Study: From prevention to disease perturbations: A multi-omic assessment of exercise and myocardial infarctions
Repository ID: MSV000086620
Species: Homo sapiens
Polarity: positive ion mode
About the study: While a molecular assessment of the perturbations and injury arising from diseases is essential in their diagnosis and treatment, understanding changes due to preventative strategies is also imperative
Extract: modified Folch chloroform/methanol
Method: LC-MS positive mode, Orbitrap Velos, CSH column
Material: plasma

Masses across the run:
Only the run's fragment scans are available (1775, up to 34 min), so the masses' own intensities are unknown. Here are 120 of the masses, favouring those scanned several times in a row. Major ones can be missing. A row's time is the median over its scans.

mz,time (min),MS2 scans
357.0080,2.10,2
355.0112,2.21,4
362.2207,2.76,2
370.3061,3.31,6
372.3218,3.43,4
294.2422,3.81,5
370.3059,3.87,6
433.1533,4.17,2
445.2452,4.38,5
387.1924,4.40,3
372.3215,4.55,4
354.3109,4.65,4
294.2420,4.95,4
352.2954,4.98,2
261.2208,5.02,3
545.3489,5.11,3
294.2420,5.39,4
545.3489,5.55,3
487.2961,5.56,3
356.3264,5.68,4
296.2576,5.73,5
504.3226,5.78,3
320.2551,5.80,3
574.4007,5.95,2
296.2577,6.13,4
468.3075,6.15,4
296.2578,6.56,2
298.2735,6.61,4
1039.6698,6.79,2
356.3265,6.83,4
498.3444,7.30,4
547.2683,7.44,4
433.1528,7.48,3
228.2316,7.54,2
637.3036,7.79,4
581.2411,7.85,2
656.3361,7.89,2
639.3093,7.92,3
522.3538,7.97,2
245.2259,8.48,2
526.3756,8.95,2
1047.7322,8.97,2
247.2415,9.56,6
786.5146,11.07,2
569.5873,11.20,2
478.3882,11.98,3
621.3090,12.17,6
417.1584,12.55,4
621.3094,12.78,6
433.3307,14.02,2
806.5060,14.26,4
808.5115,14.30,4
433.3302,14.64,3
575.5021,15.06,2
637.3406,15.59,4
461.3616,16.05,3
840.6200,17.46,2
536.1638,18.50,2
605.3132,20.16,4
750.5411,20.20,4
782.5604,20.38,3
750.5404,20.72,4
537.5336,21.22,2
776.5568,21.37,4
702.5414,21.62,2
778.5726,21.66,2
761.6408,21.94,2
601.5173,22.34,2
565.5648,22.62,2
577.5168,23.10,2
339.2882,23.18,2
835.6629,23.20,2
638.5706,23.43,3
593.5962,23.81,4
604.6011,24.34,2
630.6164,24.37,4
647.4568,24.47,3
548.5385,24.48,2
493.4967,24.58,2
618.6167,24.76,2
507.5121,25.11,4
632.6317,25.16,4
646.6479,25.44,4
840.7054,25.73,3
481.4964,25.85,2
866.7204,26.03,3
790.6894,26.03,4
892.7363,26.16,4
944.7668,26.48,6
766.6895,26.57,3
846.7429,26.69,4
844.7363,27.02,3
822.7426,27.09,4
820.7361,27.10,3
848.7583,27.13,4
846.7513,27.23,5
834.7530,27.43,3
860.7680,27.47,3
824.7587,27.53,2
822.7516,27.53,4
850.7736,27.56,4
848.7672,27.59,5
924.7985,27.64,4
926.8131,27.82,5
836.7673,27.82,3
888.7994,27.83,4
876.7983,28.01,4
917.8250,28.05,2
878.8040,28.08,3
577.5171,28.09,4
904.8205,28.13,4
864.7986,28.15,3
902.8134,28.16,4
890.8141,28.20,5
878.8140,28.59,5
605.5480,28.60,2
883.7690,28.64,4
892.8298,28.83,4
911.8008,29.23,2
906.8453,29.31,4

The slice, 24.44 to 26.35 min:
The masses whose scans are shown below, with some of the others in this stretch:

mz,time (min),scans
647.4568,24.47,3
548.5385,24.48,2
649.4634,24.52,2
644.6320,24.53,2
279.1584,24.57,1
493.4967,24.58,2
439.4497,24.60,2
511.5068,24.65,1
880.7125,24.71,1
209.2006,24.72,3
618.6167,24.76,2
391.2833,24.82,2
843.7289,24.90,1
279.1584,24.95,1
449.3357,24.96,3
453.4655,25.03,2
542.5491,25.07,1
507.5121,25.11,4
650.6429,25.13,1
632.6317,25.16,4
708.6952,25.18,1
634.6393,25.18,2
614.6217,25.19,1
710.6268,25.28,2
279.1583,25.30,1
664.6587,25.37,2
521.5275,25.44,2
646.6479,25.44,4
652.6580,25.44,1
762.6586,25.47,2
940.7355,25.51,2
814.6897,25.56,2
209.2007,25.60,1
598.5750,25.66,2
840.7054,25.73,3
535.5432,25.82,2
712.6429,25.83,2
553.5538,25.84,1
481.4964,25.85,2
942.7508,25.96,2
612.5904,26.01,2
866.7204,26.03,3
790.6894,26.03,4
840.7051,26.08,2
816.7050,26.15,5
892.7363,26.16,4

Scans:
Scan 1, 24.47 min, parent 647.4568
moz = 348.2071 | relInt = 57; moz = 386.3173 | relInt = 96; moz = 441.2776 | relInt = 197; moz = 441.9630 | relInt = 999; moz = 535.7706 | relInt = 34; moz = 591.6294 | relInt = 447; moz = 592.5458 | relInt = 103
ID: Ion formula C42H64O3P+; adduct and structure open. This scan alone may not settle the call. Some main peaks are unassigned, so the spectrum may be mixed.

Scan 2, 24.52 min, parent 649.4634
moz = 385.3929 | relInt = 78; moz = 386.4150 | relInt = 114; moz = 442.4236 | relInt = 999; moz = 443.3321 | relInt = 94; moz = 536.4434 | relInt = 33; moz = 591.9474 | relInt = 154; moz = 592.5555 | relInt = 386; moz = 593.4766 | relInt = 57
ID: Best ion formula, uncertain: C42H64O3P+. The selected precursor is its M+2 isotope peak.

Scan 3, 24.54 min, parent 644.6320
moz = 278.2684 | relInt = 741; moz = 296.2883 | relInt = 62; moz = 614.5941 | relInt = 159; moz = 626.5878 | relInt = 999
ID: Ion formula C43H82NO2+; adduct and structure open. This scan alone may not settle the call. Some main peaks are unassigned, so the spectrum may be mixed.

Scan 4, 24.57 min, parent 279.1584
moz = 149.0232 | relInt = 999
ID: Likely formula C16H22O4 ([M+H]+, ion C16H23O4+). Confidence 0.81. Likely class: Benzene and substituted derivatives. This scan alone may not settle the call.
Annotated peaks: 149.0232 C8H5O3+
Candidates for C16H22O4 [M+H]+, with the chance of each: 0.25 Dibutyl phthalate, CCCCOC(=O)c1ccccc1C(=O)OCCCC; 0.07 Diisobutyl phthalate, CC(C)COC(=O)c1ccccc1C(=O)OCC(C)C; 0.05 Octyl hydrogen phthalate, CCCCCCCCOC(=O)c1ccccc1C(=O)O; 0.63 other

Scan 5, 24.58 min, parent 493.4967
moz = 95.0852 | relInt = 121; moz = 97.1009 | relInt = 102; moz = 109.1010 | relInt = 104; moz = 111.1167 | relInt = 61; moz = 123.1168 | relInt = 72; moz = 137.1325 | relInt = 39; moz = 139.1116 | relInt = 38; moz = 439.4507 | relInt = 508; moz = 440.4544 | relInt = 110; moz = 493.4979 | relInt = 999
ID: Best ion formula, uncertain: C33H65O2+. This scan alone may not settle the call. Confidence 0.72.
Annotated peaks: 493.4979 C33H65O2+ precursor; 439.4507 C29H59O2+ (loss of C4H6); 139.1116 C9H15O+; 137.1325 C10H17+; 123.1168 C9H15+; 111.1167 C8H15+; 109.1010 C8H13+; 97.1009 C7H13+; 95.0852 C7H11+

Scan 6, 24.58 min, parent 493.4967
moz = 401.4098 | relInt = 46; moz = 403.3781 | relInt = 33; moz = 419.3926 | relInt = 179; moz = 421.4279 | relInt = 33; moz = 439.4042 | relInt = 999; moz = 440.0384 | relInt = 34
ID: Best ion formula, uncertain: C33H65O2+. This scan alone may not settle the call. Some main peaks are unassigned, so the spectrum may be mixed.

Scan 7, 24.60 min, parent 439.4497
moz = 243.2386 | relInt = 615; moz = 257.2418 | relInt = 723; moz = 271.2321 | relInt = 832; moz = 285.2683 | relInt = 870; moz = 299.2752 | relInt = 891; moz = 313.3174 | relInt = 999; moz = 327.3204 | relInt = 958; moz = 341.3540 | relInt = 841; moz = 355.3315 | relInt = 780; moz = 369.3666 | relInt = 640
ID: Ion formula C29H59O2+; adduct and structure open. This scan alone may not settle the call. Some main peaks are unassigned, so the spectrum may be mixed.

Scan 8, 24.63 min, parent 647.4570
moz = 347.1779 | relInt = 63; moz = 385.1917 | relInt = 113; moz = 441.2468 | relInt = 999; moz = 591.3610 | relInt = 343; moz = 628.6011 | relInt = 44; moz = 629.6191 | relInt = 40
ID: Ion formula C42H64O3P+; adduct and structure open. This scan alone may not settle the call.

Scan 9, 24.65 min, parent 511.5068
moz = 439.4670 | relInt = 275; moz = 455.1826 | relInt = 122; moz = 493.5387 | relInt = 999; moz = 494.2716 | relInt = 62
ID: Best ion formula, uncertain: C33H67O3+. This scan alone may not settle the call. Some main peaks are unassigned, so the spectrum may be mixed.

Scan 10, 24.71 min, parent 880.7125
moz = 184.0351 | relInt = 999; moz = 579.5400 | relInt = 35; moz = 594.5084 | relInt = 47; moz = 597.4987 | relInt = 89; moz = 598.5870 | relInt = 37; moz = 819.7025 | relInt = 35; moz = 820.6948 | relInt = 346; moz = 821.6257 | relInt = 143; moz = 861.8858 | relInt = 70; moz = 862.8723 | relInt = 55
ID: Best ion formula, uncertain: C52H99NO7P+. This scan alone may not settle the call.

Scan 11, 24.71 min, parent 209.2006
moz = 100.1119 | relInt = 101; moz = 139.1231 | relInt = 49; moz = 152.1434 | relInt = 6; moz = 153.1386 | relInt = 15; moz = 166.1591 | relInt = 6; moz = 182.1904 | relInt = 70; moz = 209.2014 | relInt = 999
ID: Likely formula C13H24N2 ([M+H]+, ion C13H25N2+). Confidence 0.82.
Annotated peaks: 209.2014 C13H25N2+ precursor; 182.1904 C12H24N+ (loss of HCN); 166.1591 C11H20N+ (loss of C2H5N); 153.1386 C9H17N2+ (loss of C4H8); 152.1434 C10H18N+ (loss of C3H7N); 139.1231 C8H15N2+ (loss of C5H10); 100.1119 C6H14N+

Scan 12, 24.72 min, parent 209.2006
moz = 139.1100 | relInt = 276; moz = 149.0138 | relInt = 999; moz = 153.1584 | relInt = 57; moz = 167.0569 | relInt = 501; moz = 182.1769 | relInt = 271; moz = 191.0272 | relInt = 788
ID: Ion formula C13H25N2+; adduct and structure open. This scan alone may not settle the call. Some main peaks are unassigned, so the spectrum may be mixed.

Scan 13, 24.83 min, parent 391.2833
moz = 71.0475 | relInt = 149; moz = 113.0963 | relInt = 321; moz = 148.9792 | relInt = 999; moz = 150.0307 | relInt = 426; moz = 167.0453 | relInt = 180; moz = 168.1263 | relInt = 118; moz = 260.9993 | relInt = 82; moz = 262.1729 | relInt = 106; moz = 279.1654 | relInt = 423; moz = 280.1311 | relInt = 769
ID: Best ion formula, uncertain: C24H39O4+. Some main peaks are unassigned, so the spectrum may be mixed.

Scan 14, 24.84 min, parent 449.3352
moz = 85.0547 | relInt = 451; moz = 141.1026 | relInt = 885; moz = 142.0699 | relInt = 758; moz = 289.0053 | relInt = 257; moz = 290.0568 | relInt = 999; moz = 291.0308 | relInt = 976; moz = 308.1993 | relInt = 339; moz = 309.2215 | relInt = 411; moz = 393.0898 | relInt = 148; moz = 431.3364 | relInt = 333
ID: Best ion formula, uncertain: C26H45N2O4+. This scan alone may not settle the call. Some main peaks are unassigned, so the spectrum may be mixed.

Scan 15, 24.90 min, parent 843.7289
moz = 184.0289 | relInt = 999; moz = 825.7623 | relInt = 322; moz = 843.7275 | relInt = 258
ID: Likely the lipid SM 44:1;O2 (C49H99N2O6P, [M+H]+). This scan alone may not settle the call. Confidence 0.89.
Annotated peaks: 843.7275 C49H100N2O6P+ precursor; 184.0289 C8H9O3P+•

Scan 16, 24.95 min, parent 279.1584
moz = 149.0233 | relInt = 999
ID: Likely formula C16H22O4 ([M+H]+, ion C16H23O4+). Confidence 0.72. Likely class: Benzene and substituted derivatives. This scan alone may not settle the call.
Annotated peaks: 149.0233 C8H5O3+
Candidates for C16H22O4 [M+H]+, with the chance of each: 0.25 Dibutyl phthalate, CCCCOC(=O)c1ccccc1C(=O)OCCCC; 0.06 Diisobutyl phthalate, CC(C)COC(=O)c1ccccc1C(=O)OCC(C)C; 0.05 Octyl hydrogen phthalate, CCCCCCCCOC(=O)c1ccccc1C(=O)O; 0.64 other

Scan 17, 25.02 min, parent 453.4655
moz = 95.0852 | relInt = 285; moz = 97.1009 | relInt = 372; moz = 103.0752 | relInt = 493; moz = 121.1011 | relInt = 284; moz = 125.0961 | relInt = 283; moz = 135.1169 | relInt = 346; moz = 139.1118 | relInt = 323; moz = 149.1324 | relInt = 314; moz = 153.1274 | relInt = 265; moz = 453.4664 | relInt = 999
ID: Best ion formula, uncertain: C30H61O2+. Confidence 0.81. Likely class: Fatty Acyls.
Annotated peaks: 453.4664 C30H61O2+ precursor; 153.1274 C10H17O+; 149.1324 C11H17+; 139.1118 C9H15O+; 135.1169 C10H15+; 125.0961 C8H13O+; 121.1011 C9H13+; 103.0752 C5H11O2+; 97.1009 C7H13+; 95.0852 C7H11+

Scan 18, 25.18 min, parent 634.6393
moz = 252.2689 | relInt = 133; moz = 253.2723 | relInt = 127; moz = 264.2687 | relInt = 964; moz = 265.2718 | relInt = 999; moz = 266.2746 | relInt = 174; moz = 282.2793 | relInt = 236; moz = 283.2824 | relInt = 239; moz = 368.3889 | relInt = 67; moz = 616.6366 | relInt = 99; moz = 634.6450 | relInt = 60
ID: Reads as inorganic or metal-containing ion. This scan alone may not settle the call. Confidence 0.77.

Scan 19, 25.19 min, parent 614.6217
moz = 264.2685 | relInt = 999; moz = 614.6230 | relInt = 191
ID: Tentatively the lipid Cer 42:1;O2 (C42H83NO3, [M+H-2H2O]+). Confidence 0.59.
Annotated peaks: 614.6230 C42H80NO+ precursor; 264.2685 C18H34N+

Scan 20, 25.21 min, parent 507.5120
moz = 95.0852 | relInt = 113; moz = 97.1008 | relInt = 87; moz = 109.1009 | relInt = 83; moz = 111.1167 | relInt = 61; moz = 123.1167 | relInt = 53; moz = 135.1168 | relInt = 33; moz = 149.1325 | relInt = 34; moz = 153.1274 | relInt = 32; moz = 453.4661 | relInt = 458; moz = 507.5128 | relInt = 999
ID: Best ion formula, uncertain: C34H67O2+. Confidence 0.52.
Annotated peaks: 507.5128 C34H67O2+ precursor; 453.4661 C30H61O2+ (loss of C4H6); 153.1274 C10H17O+; 149.1325 C11H17+; 135.1168 C10H15+; 123.1167 C9H15+; 111.1167 C8H15+; 109.1009 C8H13+; 97.1008 C7H13+; 95.0852 C7H11+

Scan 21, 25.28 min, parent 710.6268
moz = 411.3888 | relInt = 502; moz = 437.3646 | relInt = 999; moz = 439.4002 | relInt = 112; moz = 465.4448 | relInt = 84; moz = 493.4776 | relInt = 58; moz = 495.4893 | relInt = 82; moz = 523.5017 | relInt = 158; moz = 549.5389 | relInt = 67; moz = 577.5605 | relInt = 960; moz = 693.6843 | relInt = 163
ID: Best ion formula, uncertain: C43H84NO6+.

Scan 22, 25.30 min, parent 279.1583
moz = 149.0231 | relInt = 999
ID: Likely formula C16H22O4 ([M+H]+, ion C16H23O4+). Confidence 0.86. Likely class: Benzene and substituted derivatives. This scan alone may not settle the call.
Annotated peaks: 149.0231 C8H5O3+
Candidates for C16H22O4 [M+H]+, with the chance of each: 0.29 Dibutyl phthalate, CCCCOC(=O)c1ccccc1C(=O)OCCCC; 0.04 Diisobutyl phthalate, CC(C)COC(=O)c1ccccc1C(=O)OCC(C)C; 0.04 Octyl hydrogen phthalate, CCCCCCCCOC(=O)c1ccccc1C(=O)O; 0.63 other

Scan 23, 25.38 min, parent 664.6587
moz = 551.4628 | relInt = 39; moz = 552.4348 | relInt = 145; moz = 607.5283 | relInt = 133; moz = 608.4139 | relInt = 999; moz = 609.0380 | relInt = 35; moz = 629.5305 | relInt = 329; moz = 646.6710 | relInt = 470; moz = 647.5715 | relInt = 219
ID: Best ion formula, uncertain: C43H86NO3+. This scan alone may not settle the call. Some main peaks are unassigned, so the spectrum may be mixed.

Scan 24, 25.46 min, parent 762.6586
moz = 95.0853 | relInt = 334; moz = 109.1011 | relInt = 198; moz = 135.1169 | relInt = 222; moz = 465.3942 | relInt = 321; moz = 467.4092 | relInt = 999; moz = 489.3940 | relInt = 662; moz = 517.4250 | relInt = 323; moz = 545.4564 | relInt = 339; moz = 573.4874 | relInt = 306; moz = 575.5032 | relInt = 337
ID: Level 3: TG 44:3 | C47H84O6 | [M+NH4]+.
Annotated peaks: 575.5032 C37H67O4+; 573.4874 C37H65O4+; 545.4564 C35H61O4+; 517.4250 C33H57O4+; 489.3940 C31H53O4+; 467.4092 C29H55O4+; 465.3942 C29H53O4+; 135.1169 C10H15+; 109.1011 C8H13+; 95.0853 C7H11+

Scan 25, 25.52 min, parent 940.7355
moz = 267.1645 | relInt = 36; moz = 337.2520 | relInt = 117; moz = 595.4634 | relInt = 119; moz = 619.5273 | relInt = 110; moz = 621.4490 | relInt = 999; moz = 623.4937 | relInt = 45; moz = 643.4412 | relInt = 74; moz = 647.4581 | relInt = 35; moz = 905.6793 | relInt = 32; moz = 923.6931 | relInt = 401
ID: Likely formula C61H94O6 ([M+NH4]+, ion C61H98NO6+). Confidence 0.85. Likely class: Glycerolipids.
Annotated peaks: 621.4490 C40H61O5+; 619.5273 C39H71O5+; 337.2520 C24H33O+

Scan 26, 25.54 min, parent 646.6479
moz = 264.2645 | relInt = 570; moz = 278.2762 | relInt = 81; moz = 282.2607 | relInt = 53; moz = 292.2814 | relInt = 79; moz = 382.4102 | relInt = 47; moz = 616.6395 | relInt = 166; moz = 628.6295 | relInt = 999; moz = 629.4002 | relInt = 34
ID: Ion formula C43H84NO2+; adduct and structure open. This scan alone may not settle the call.

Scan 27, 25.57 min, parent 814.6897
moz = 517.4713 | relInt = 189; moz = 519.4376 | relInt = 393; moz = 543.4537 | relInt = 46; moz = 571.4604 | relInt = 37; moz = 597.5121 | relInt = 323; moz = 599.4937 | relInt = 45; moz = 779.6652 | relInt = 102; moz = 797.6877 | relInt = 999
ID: Best ion formula, uncertain: C51H92NO6+. Confidence 0.64.
Annotated peaks: 797.6877 C51H91NO5+•; 597.5121 C39H67NO3+•

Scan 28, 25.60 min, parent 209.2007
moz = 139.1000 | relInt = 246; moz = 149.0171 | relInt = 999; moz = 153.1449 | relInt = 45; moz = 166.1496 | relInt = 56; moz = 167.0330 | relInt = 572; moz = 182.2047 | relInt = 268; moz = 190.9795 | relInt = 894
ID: Ion formula C13H25N2+; adduct and structure open. This scan alone may not settle the call. Some main peaks are unassigned, so the spectrum may be mixed.

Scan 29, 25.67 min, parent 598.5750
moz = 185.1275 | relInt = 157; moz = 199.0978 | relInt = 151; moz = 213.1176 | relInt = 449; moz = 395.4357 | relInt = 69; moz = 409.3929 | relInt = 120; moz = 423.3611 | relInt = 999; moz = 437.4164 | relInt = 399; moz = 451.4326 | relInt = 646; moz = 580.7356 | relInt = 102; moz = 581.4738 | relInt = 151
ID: Best ion formula, uncertain: C37H76NO4+. This scan alone may not settle the call. Some main peaks are unassigned, so the spectrum may be mixed.

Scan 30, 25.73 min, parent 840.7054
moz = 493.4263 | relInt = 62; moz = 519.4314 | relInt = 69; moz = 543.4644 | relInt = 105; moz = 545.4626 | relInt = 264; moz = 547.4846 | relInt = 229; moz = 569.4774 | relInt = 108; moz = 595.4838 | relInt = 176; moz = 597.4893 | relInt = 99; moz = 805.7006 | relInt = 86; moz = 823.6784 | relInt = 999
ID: Likely formula C53H90O6 ([M+NH4]+, ion C53H94NO6+). Confidence 0.99. Likely class: Glycerolipids.
Annotated peaks: 823.6784 C53H91O6+ (loss of NH3); 597.4893 C39H65O4+; 569.4774 C34H65O6+; 543.4644 C35H61NO3+•; 493.4263 C31H57O4+

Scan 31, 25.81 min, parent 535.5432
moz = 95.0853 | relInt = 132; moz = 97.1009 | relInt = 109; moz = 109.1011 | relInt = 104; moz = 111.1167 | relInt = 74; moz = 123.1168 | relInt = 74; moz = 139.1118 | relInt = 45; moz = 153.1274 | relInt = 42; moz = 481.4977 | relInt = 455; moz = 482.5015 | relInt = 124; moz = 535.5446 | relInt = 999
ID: Best ion formula, uncertain: C36H71O2+. This scan alone may not settle the call. Confidence 0.84.
Annotated peaks: 535.5446 C36H71O2+ precursor; 481.4977 C32H65O2+ (loss of C4H6); 153.1274 C10H17O+; 139.1118 C9H15O+; 123.1168 C9H15+; 111.1167 C8H15+; 109.1011 C8H13+; 97.1009 C7H13+; 95.0853 C7H11+
Candidates for C36H70O2 [M+H]+, with the chance of each: 0.04 octadecyl octadec-10-enoate, CCCCCCCC=CCCCCCCCCC(=O)OCCCCCCCCCCCCCCCCCC; 0.03 tetradecyl (Z)-docos-13-enoate, CCCCCCCCC=CCCCCCCCCCCCC(=O)OCCCCCCCCCCCCCC; 0.03 [(Z)-docos-13-enyl] tetradecanoate, CCCCCCCCC=CCCCCCCCCCCCCOC(=O)CCCCCCCCCCCCC; 0.90 other

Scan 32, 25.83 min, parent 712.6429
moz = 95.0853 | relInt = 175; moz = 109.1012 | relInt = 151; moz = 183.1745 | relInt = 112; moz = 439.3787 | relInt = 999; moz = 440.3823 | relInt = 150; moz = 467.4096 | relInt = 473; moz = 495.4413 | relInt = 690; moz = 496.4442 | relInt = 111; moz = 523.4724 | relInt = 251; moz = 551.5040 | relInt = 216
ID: [M+NH4]+ of TG 40:0, C43H82O6 (rule-based lipid annotation).
Annotated peaks: 551.5040 C35H67O4+; 523.4724 C33H63O4+; 495.4413 C31H59O4+; 467.4096 C29H55O4+; 439.3787 C27H51O4+; 183.1745 C12H23O+; 109.1012 C8H13+; 95.0853 C7H11+

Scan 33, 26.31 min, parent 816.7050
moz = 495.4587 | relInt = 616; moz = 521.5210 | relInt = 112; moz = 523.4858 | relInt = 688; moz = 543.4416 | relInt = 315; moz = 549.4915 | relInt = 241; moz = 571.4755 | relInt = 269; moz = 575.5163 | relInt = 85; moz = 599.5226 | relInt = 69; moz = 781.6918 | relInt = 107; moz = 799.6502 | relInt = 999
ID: Best ion formula, uncertain: C51H94NO6+.

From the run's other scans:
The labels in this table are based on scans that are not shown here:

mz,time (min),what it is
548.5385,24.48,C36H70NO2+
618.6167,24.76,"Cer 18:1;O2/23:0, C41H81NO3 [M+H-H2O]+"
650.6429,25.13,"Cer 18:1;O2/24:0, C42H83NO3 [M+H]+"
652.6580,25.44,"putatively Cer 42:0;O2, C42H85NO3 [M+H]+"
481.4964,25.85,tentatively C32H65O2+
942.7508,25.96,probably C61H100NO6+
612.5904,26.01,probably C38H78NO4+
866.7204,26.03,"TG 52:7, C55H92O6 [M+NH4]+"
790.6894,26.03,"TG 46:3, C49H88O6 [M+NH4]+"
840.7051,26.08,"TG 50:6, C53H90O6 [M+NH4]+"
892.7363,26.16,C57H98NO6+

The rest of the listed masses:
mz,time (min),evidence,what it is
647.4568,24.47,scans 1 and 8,probably C42H64O3P+ (the spectrum may be mixed)
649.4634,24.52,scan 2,perhaps an isotope peak of C42H64O3P+
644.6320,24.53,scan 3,probably C43H82NO2+ (the spectrum may be mixed)
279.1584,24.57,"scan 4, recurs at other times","probably C16H22O4 [M+H]+ (perhaps background, or a peak's tail)"
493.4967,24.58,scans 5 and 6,tentatively C33H65O2+
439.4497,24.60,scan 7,probably C29H59O2+ (the spectrum may be mixed)
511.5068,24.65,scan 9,tentatively C33H67O3+ (the spectrum may be mixed)
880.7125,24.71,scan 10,tentatively C52H99NO7P+
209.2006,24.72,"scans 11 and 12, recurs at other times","probably C13H24N2 [M+H]+ (perhaps background, or a peak's tail)"
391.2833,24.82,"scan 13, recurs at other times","tentatively C24H39O4+ (the spectrum may be mixed) (perhaps background, or a peak's tail)"
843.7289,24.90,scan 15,"likely SM 44:1;O2, C49H99N2O6P [M+H]+"
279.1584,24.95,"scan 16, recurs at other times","probably C16H22O4 [M+H]+ (perhaps background, or a peak's tail)"
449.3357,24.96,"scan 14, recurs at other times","tentatively C26H45N2O4+ (the spectrum may be mixed) (perhaps background, or a peak's tail)"
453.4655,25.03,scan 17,tentatively C30H61O2+
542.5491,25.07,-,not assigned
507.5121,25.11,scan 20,tentatively C34H67O2+
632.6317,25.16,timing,probably [M+H-H2O]+ of the molecule that gives 650.6429 (Cer 18:1;O2/24:0)
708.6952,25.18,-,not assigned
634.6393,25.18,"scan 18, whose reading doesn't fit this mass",not assigned
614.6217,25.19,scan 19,"tentatively Cer 42:1;O2, C42H83NO3 [M+H-2H2O]+"
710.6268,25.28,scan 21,tentatively C43H84NO6+
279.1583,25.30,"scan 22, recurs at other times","probably C16H22O4 [M+H]+ (perhaps background, or a peak's tail)"
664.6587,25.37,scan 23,tentatively C43H86NO3+ (the spectrum may be mixed)
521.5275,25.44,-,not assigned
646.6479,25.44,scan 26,probably C43H84NO2+
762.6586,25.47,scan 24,"TG 44:3, C47H84O6 [M+NH4]+"
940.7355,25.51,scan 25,probably C61H94O6 [M+NH4]+
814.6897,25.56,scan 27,tentatively C51H92NO6+
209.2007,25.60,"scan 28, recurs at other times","probably C13H25N2+ (the spectrum may be mixed) (perhaps background, or a peak's tail)"
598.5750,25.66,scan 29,tentatively C37H76NO4+ (the spectrum may be mixed)
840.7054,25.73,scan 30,probably C53H90O6 [M+NH4]+
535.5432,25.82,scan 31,tentatively C36H71O2+
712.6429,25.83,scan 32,"TG 40:0, C43H82O6 [M+NH4]+"
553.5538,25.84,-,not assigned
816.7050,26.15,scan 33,tentatively C51H94NO6+

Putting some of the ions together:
- At 25.13 min, 2 masses probably come from one molecule, Cer 18:1;O2/24:0 (C42H83NO3): 650.6429 [M+H]+ and 632.6317 [M+H-H2O]+.